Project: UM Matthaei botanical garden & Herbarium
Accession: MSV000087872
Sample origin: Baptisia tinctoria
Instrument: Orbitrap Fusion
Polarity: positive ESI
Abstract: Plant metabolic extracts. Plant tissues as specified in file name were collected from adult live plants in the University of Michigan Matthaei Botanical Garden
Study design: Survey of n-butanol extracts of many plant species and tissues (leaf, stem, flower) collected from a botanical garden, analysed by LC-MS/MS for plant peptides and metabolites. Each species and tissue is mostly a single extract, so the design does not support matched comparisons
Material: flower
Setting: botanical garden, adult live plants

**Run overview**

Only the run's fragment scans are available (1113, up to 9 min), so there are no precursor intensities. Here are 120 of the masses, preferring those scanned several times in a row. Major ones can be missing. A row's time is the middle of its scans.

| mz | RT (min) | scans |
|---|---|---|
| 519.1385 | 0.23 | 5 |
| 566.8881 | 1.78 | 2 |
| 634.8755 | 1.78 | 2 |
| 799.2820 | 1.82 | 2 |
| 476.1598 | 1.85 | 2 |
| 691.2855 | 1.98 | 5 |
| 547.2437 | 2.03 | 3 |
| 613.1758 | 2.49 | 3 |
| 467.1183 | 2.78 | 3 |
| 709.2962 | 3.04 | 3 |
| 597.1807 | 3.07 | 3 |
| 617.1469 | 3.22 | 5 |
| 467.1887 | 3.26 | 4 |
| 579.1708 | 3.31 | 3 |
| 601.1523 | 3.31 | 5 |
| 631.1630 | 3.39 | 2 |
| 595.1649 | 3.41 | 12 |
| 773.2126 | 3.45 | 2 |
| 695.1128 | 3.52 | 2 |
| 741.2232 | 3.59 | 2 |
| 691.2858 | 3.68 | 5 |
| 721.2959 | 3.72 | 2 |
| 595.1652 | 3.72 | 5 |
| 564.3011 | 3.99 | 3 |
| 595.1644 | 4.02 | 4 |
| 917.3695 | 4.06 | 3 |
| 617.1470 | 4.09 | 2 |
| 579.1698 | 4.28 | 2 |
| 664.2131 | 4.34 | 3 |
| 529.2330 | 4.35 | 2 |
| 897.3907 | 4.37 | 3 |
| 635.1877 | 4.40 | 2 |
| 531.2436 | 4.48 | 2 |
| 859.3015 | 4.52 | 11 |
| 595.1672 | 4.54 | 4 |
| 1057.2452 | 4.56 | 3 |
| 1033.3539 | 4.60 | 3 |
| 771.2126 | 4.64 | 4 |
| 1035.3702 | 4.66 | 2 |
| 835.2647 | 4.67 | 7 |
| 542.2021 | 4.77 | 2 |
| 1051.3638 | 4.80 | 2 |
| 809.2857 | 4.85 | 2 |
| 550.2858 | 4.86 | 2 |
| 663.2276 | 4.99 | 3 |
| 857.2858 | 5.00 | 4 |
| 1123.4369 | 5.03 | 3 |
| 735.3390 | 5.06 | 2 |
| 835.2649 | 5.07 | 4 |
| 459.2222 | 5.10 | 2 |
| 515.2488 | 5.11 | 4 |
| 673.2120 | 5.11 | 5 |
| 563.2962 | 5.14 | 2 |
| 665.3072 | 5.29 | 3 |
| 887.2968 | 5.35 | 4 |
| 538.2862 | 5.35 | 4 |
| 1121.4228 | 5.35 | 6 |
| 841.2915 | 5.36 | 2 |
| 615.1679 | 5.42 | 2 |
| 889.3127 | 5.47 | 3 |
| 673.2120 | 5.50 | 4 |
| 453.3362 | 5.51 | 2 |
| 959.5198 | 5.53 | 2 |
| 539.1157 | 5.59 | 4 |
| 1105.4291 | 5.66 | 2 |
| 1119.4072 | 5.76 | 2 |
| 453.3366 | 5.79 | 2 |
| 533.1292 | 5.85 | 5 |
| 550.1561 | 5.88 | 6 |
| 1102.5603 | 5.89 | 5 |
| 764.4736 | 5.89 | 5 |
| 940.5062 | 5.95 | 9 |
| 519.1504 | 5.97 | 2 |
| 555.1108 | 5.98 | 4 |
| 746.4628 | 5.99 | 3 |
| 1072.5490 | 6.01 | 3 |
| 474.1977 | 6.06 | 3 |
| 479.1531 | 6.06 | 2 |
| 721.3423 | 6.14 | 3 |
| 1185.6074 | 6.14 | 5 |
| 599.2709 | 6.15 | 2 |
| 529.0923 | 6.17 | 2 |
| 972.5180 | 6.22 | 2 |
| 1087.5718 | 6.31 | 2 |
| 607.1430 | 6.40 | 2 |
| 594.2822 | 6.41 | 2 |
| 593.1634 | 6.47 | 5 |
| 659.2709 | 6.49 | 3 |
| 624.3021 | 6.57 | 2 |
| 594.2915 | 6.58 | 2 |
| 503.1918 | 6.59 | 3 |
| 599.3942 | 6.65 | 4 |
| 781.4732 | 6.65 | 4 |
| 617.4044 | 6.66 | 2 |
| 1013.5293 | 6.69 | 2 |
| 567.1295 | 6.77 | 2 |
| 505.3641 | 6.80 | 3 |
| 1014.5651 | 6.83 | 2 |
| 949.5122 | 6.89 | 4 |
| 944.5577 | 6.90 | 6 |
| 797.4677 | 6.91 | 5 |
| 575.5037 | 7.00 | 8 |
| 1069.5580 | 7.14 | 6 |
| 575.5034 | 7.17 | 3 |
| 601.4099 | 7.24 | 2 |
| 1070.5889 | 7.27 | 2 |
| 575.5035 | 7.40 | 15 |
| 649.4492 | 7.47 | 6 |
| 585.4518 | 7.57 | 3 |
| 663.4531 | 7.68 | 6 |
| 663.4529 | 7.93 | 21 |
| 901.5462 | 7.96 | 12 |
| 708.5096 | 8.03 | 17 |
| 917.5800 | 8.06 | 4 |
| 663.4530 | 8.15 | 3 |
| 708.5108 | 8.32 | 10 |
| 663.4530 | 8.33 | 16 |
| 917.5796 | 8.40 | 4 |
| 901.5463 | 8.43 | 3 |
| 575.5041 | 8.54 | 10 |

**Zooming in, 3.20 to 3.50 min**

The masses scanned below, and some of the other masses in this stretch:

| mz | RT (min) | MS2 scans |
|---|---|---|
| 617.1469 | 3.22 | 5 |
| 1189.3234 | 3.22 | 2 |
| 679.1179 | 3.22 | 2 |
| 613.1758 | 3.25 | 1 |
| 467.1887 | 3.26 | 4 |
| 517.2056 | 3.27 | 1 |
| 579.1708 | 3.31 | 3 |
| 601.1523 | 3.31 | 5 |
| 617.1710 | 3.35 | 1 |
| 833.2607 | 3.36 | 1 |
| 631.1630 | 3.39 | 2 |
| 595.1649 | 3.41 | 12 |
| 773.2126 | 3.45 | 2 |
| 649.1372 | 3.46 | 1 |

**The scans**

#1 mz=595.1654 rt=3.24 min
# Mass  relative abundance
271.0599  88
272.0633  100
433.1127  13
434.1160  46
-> Ion formula C27H31O15+; adduct and structure open.

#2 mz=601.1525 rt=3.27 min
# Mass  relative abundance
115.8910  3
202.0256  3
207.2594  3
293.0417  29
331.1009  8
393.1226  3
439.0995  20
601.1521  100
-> Tentatively CC1OC(Oc2ccc(-c3cc(=O)c4c(O)cc(OC5OC(CO)C(O)C(O)C5O)cc4o3)cc2)C(O)C(O)C1O or a related isomer (C27H30O14, [M+Na]+). Confidence 0.58.
Peak formulas, by exact mass: 202.0256 C11H6O4+• | 293.0417 C15H10NaO5+ | 331.1009 C12H20NaO9+ | 439.0995 C21H20NaO9+ (C6H10O5 lost) | 601.1521 C27H30NaO14+ precursor

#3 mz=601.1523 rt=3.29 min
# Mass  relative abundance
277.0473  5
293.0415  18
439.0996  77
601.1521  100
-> Tentatively CC1OC(Oc2ccc(-c3cc(=O)c4c(O)cc(OC5OC(CO)C(O)C(O)C5O)cc4o3)cc2)C(O)C(O)C1O or a related isomer (C27H30O14, [M+Na]+). Confidence 0.60.
Peak formulas, by exact mass: 277.0473 C15H10NaO4+ | 293.0415 C15H10NaO5+ | 439.0996 C21H20NaO9+ (C6H10O5 lost) | 601.1521 C27H30NaO14+ precursor

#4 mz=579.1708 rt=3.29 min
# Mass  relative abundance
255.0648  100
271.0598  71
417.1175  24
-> Appears at about the same time as scan 2, and together they fit one molecule, C27H30O14, as [M+Na]+ there and [M+H]+ here. That would make the ion C27H31O14+.
Peak formulas, by exact mass: 255.0648 C15H11O4+ | 271.0598 C15H11O5+ | 417.1175 C21H21O9+ (C6H10O5 lost)

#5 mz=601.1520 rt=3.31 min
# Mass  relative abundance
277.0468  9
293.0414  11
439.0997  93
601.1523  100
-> Tentatively CC1OC(Oc2ccc(-c3cc(=O)c4c(O)cc(OC5OC(CO)C(O)C(O)C5O)cc4o3)cc2)C(O)C(O)C1O or a related isomer (C27H30O14, [M+Na]+). Confidence 0.60.
Peak formulas, by exact mass: 277.0468 C15H10NaO4+ | 293.0414 C15H10NaO5+ | 439.0997 C21H20NaO9+ (C6H10O5 lost) | 601.1523 C27H30NaO14+ precursor

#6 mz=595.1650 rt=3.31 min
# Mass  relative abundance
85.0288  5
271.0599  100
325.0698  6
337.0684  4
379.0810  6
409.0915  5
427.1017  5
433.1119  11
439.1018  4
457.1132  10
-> Ion formula C27H31O15+; adduct and structure open. Confidence 1.00.
Peak formulas, by exact mass: 85.0288 C4H5O2+ | 271.0599 C15H11O5+ | 325.0698 C18H13O6+ | 427.1017 C22H19O9+ (C5H12O6 lost) | 433.1119 C21H21O10+ (C6H10O5 lost) | 457.1132 C23H21O10+ (C4H10O5 lost)

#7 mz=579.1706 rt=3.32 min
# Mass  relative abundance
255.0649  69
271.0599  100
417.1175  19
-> Comes out with scan 2, and the two masses fit one molecule, C27H30O14, as [M+Na]+ there and [M+H]+ here. Tentatively CC1OC(Oc2ccc(-c3cc(=O)c4c(O)cc(OC5OC(CO)C(O)C(O)C5O)cc4o3)cc2)C(O)C(O)C1O or a related isomer (C27H30O14, [M+H]+). Another ion of the same compound would help confirm this. Confidence 0.56.
Peak formulas, by exact mass: 255.0649 C15H11O4+ | 271.0599 C15H11O5+ | 417.1175 C21H21O9+ (C6H10O5 lost)

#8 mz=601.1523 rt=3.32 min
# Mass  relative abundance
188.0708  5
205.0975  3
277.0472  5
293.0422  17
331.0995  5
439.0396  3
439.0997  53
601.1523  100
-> Tentatively CC1OC(Oc2ccc(-c3cc(=O)c4c(O)cc(OC5OC(CO)C(O)C(O)C5O)cc4o3)cc2)C(O)C(O)C1O or a related isomer (C27H30O14, [M+Na]+). Confidence 0.60.
Peak formulas, by exact mass: 277.0472 C15H10NaO4+ | 293.0422 C15H10NaO5+ | 331.0995 C12H20NaO9+ | 439.0997 C21H20NaO9+ (C6H10O5 lost) | 601.1523 C27H30NaO14+ precursor

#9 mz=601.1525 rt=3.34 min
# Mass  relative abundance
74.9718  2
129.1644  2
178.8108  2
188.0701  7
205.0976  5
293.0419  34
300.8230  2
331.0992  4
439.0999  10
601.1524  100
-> Ion formula C27H30NaO14+; adduct and structure open. Confidence 0.99.
Peak formulas, by exact mass: 129.1644 C9H21+ | 293.0419 C15H10NaO5+ | 331.0992 C12H20NaO9+ | 439.0999 C21H20NaO9+ (C6H10O5 lost) | 601.1524 C27H30NaO14+ precursor
Chance of each structure for C27H30O14 [M+Na]+: 20% CC1OC(Oc2cc(O)c3c(=O)cc(-c4ccc(O)cc4)oc3c2)C(O)C(O)C1OC1OC(CO)C(O)C(O)C1O | 13% CC1OC(Oc2cc(O)c3c(=O)cc(-c4ccc(O)cc4)oc3c2)C(OC2OC(CO)C(O)C(O)C2O)C(O)C1O | 5% Cc1cc(OC2OC(CO)C(O)C(O)C2OC2OC(C)C(O)C(O)C2O)c2c(c1)C(=O)c1cc(O)cc(O)c1C2=O | 4% O=c1cc(-c2ccc(O)cc2)oc2cc(OC3OC(CO)C(O)C(O)C3OC3OCC(O)(CCO)C3O)cc(O)c12 | 3% CC1OC(OCC2OC(Oc3cc(O)cc4c3C(=O)C(=Cc3ccc(O)cc3)O4)C(O)C(O)C2O)C(O)C(O)C1O | 55% other

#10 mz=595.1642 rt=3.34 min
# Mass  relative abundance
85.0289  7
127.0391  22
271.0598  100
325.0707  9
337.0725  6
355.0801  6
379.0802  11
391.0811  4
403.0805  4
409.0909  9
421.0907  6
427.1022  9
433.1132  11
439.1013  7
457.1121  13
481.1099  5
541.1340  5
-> Ion formula C27H31O15+; adduct and structure open. Confidence 1.00.
Peak formulas, by exact mass: 85.0289 C4H5O2+ | 127.0391 C6H7O3+ | 271.0598 C15H11O5+ | 325.0707 C18H13O6+ | 355.0801 C19H15O7+ | 427.1022 C22H19O9+ (C5H12O6 lost) | 433.1132 C21H21O10+ (C6H10O5 lost) | 457.1121 C23H21O10+ (C4H10O5 lost) | 541.1340 C27H25O12+ (3 H2O lost)

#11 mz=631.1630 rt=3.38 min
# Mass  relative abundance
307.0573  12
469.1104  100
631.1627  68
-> Ion C28H32NaO15+, likely [M+Na]+ of C28H32O15; structure open. Confidence 0.71.
Peak formulas, by exact mass: 307.0573 C16H12NaO5+ | 469.1104 C22H22NaO10+ (C6H10O5 lost) | 631.1627 C28H32NaO15+ precursor

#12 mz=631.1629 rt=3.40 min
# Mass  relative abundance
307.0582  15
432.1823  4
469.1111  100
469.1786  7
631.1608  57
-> Ion C28H32NaO15+, likely [M+Na]+ of C28H32O15; structure open. Confidence 0.72.
Peak formulas, by exact mass: 307.0582 C16H12NaO5+ | 469.1111 C22H22NaO10+ (C6H10O5 lost) | 631.1608 C28H32NaO15+ precursor
Chance of each structure for C28H32O15 [M+Na]+: 14% COc1ccc(-c2coc3c(OC4OC(CO)C(O)C(O)C4O)c(OC4OC(CO)C(O)C(O)C4O)ccc3c2=O)cc1 | 8% COc1cc(-c2coc3cc(OC4OC(CO)C(O)C(O)C4O)ccc3c2=O)ccc1OC1OC(CO)C(O)C(O)C1O | 6% COc1cc(-c2coc3c(C4OC(CO)C(O)C(O)C4O)c(O)ccc3c2=O)ccc1OC1OC(CO)C(O)C(O)C1O | 72% other

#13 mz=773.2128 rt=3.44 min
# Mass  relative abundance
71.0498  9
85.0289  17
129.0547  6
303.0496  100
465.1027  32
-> Ion C33H41O21+, likely [M+H]+ of C33H40O21; structure open. Confidence 1.00.
Peak formulas, by exact mass: 71.0498 C4H7O+ | 85.0289 C4H5O2+ | 129.0547 C6H9O3+ | 303.0496 C15H11O7+ | 465.1027 C21H21O12+
Chance of each structure for C33H40O21 [M+H]+: 8% CC1OC(OC2C(Oc3c(-c4ccc(O)c(O)c4)oc4cc(OC5OC(CO)C(O)C(O)C5O)cc(O)c4c3=O)OC(CO)C(O)C2O)C(O)C(O)C1O | 4% CC1OC(OCC2OC(Oc3c(-c4ccc(O)cc4)oc4cc(O)c(OC5OC(CO)C(O)C(O)C5O)c(O)c4c3=O)C(O)C(O)C2O)C(O)C(O)C1O | 3% CC1OC(OCC2OC(Oc3cc(O)c4c(=O)c(OC5OC(CO)C(O)C(O)C5O)c(-c5ccc(O)c(O)c5)oc4c3)C(O)C(O)C2O)C(O)C(O)C1O | 85% other

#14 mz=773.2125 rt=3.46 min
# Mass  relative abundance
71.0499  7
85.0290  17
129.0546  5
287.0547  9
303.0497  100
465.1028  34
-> Ion C33H41O21+, likely [M+H]+ of C33H40O21; structure open. Confidence 1.00.
Peak formulas, by exact mass: 71.0499 C4H7O+ | 85.0290 C4H5O2+ | 129.0546 C6H9O3+ | 287.0547 C15H11O6+ | 303.0497 C15H11O7+ | 465.1028 C21H21O12+
Chance of each structure for C33H40O21 [M+H]+: 8% CC1OC(OC2C(Oc3c(-c4ccc(O)c(O)c4)oc4cc(OC5OC(CO)C(O)C(O)C5O)cc(O)c4c3=O)OC(CO)C(O)C2O)C(O)C(O)C1O | 4% CC1OC(OCC2OC(Oc3c(-c4ccc(O)cc4)oc4cc(O)c(OC5OC(CO)C(O)C(O)C5O)c(O)c4c3=O)C(O)C(O)C2O)C(O)C(O)C1O | 3% CC1OC(OCC2OC(Oc3cc(O)c4c(=O)c(OC5OC(CO)C(O)C(O)C5O)c(-c5ccc(O)c(O)c5)oc4c3)C(O)C(O)C2O)C(O)C(O)C1O | 85% other

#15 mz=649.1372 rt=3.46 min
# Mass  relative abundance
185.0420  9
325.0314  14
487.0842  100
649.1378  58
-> Tentatively q-Gal-glu, O=c1c(OC2OC(CO)C(O)C(O)C2O)c(-c2ccc(O)c(O)c2)oc2cc(OC3OC(CO)C(O)C(O)C3O)cc(O)c12 or a related isomer (C27H30O17, [M+Na]+). Confidence 0.52.
Peak formulas, by exact mass: 185.0420 C6H10NaO5+ | 325.0314 C15H10NaO7+ | 487.0842 C21H20NaO12+ (C6H10O5 lost) | 649.1378 C27H30NaO17+ precursor

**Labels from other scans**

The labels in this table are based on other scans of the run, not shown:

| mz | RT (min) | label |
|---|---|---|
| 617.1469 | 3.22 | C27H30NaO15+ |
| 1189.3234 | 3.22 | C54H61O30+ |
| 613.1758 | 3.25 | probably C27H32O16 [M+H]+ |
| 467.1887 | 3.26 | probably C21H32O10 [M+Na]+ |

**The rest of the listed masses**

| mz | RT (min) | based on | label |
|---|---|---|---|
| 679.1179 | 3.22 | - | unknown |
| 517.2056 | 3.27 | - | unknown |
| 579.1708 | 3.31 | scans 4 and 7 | tentatively CC1OC(Oc2ccc(-c3cc(=O)c4c(O)cc(OC5OC(CO)C(O)C(O)C5O)cc4o3)cc2)C(O)C(O)C1O or an isomer, C27H30O14 [M+H]+ |
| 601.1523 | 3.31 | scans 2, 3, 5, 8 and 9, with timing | probably [M+Na]+ of the molecule that gives 579.1708 (C27H30O14) |
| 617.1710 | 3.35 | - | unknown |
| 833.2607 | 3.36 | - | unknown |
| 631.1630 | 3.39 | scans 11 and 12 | probably C28H32O15 [M+Na]+ |
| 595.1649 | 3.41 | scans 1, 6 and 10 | probably C27H31O15+ |
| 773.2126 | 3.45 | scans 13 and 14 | probably C33H40O21 [M+H]+ |
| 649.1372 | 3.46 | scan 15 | tentatively q-Gal-glu or an isomer, C27H30O17 [M+Na]+ |

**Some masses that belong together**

- At 3.31 min, 2 masses probably come from one molecule, tentatively CC1OC(Oc2ccc(-c3cc(=O)c4c(O)cc(OC5OC(CO)C(O)C(O)C5O)cc4o3)cc2)C(O)C(O)C1O or an isomer (C27H30O14): 579.1708 [M+H]+ and 601.1523 [M+Na]+.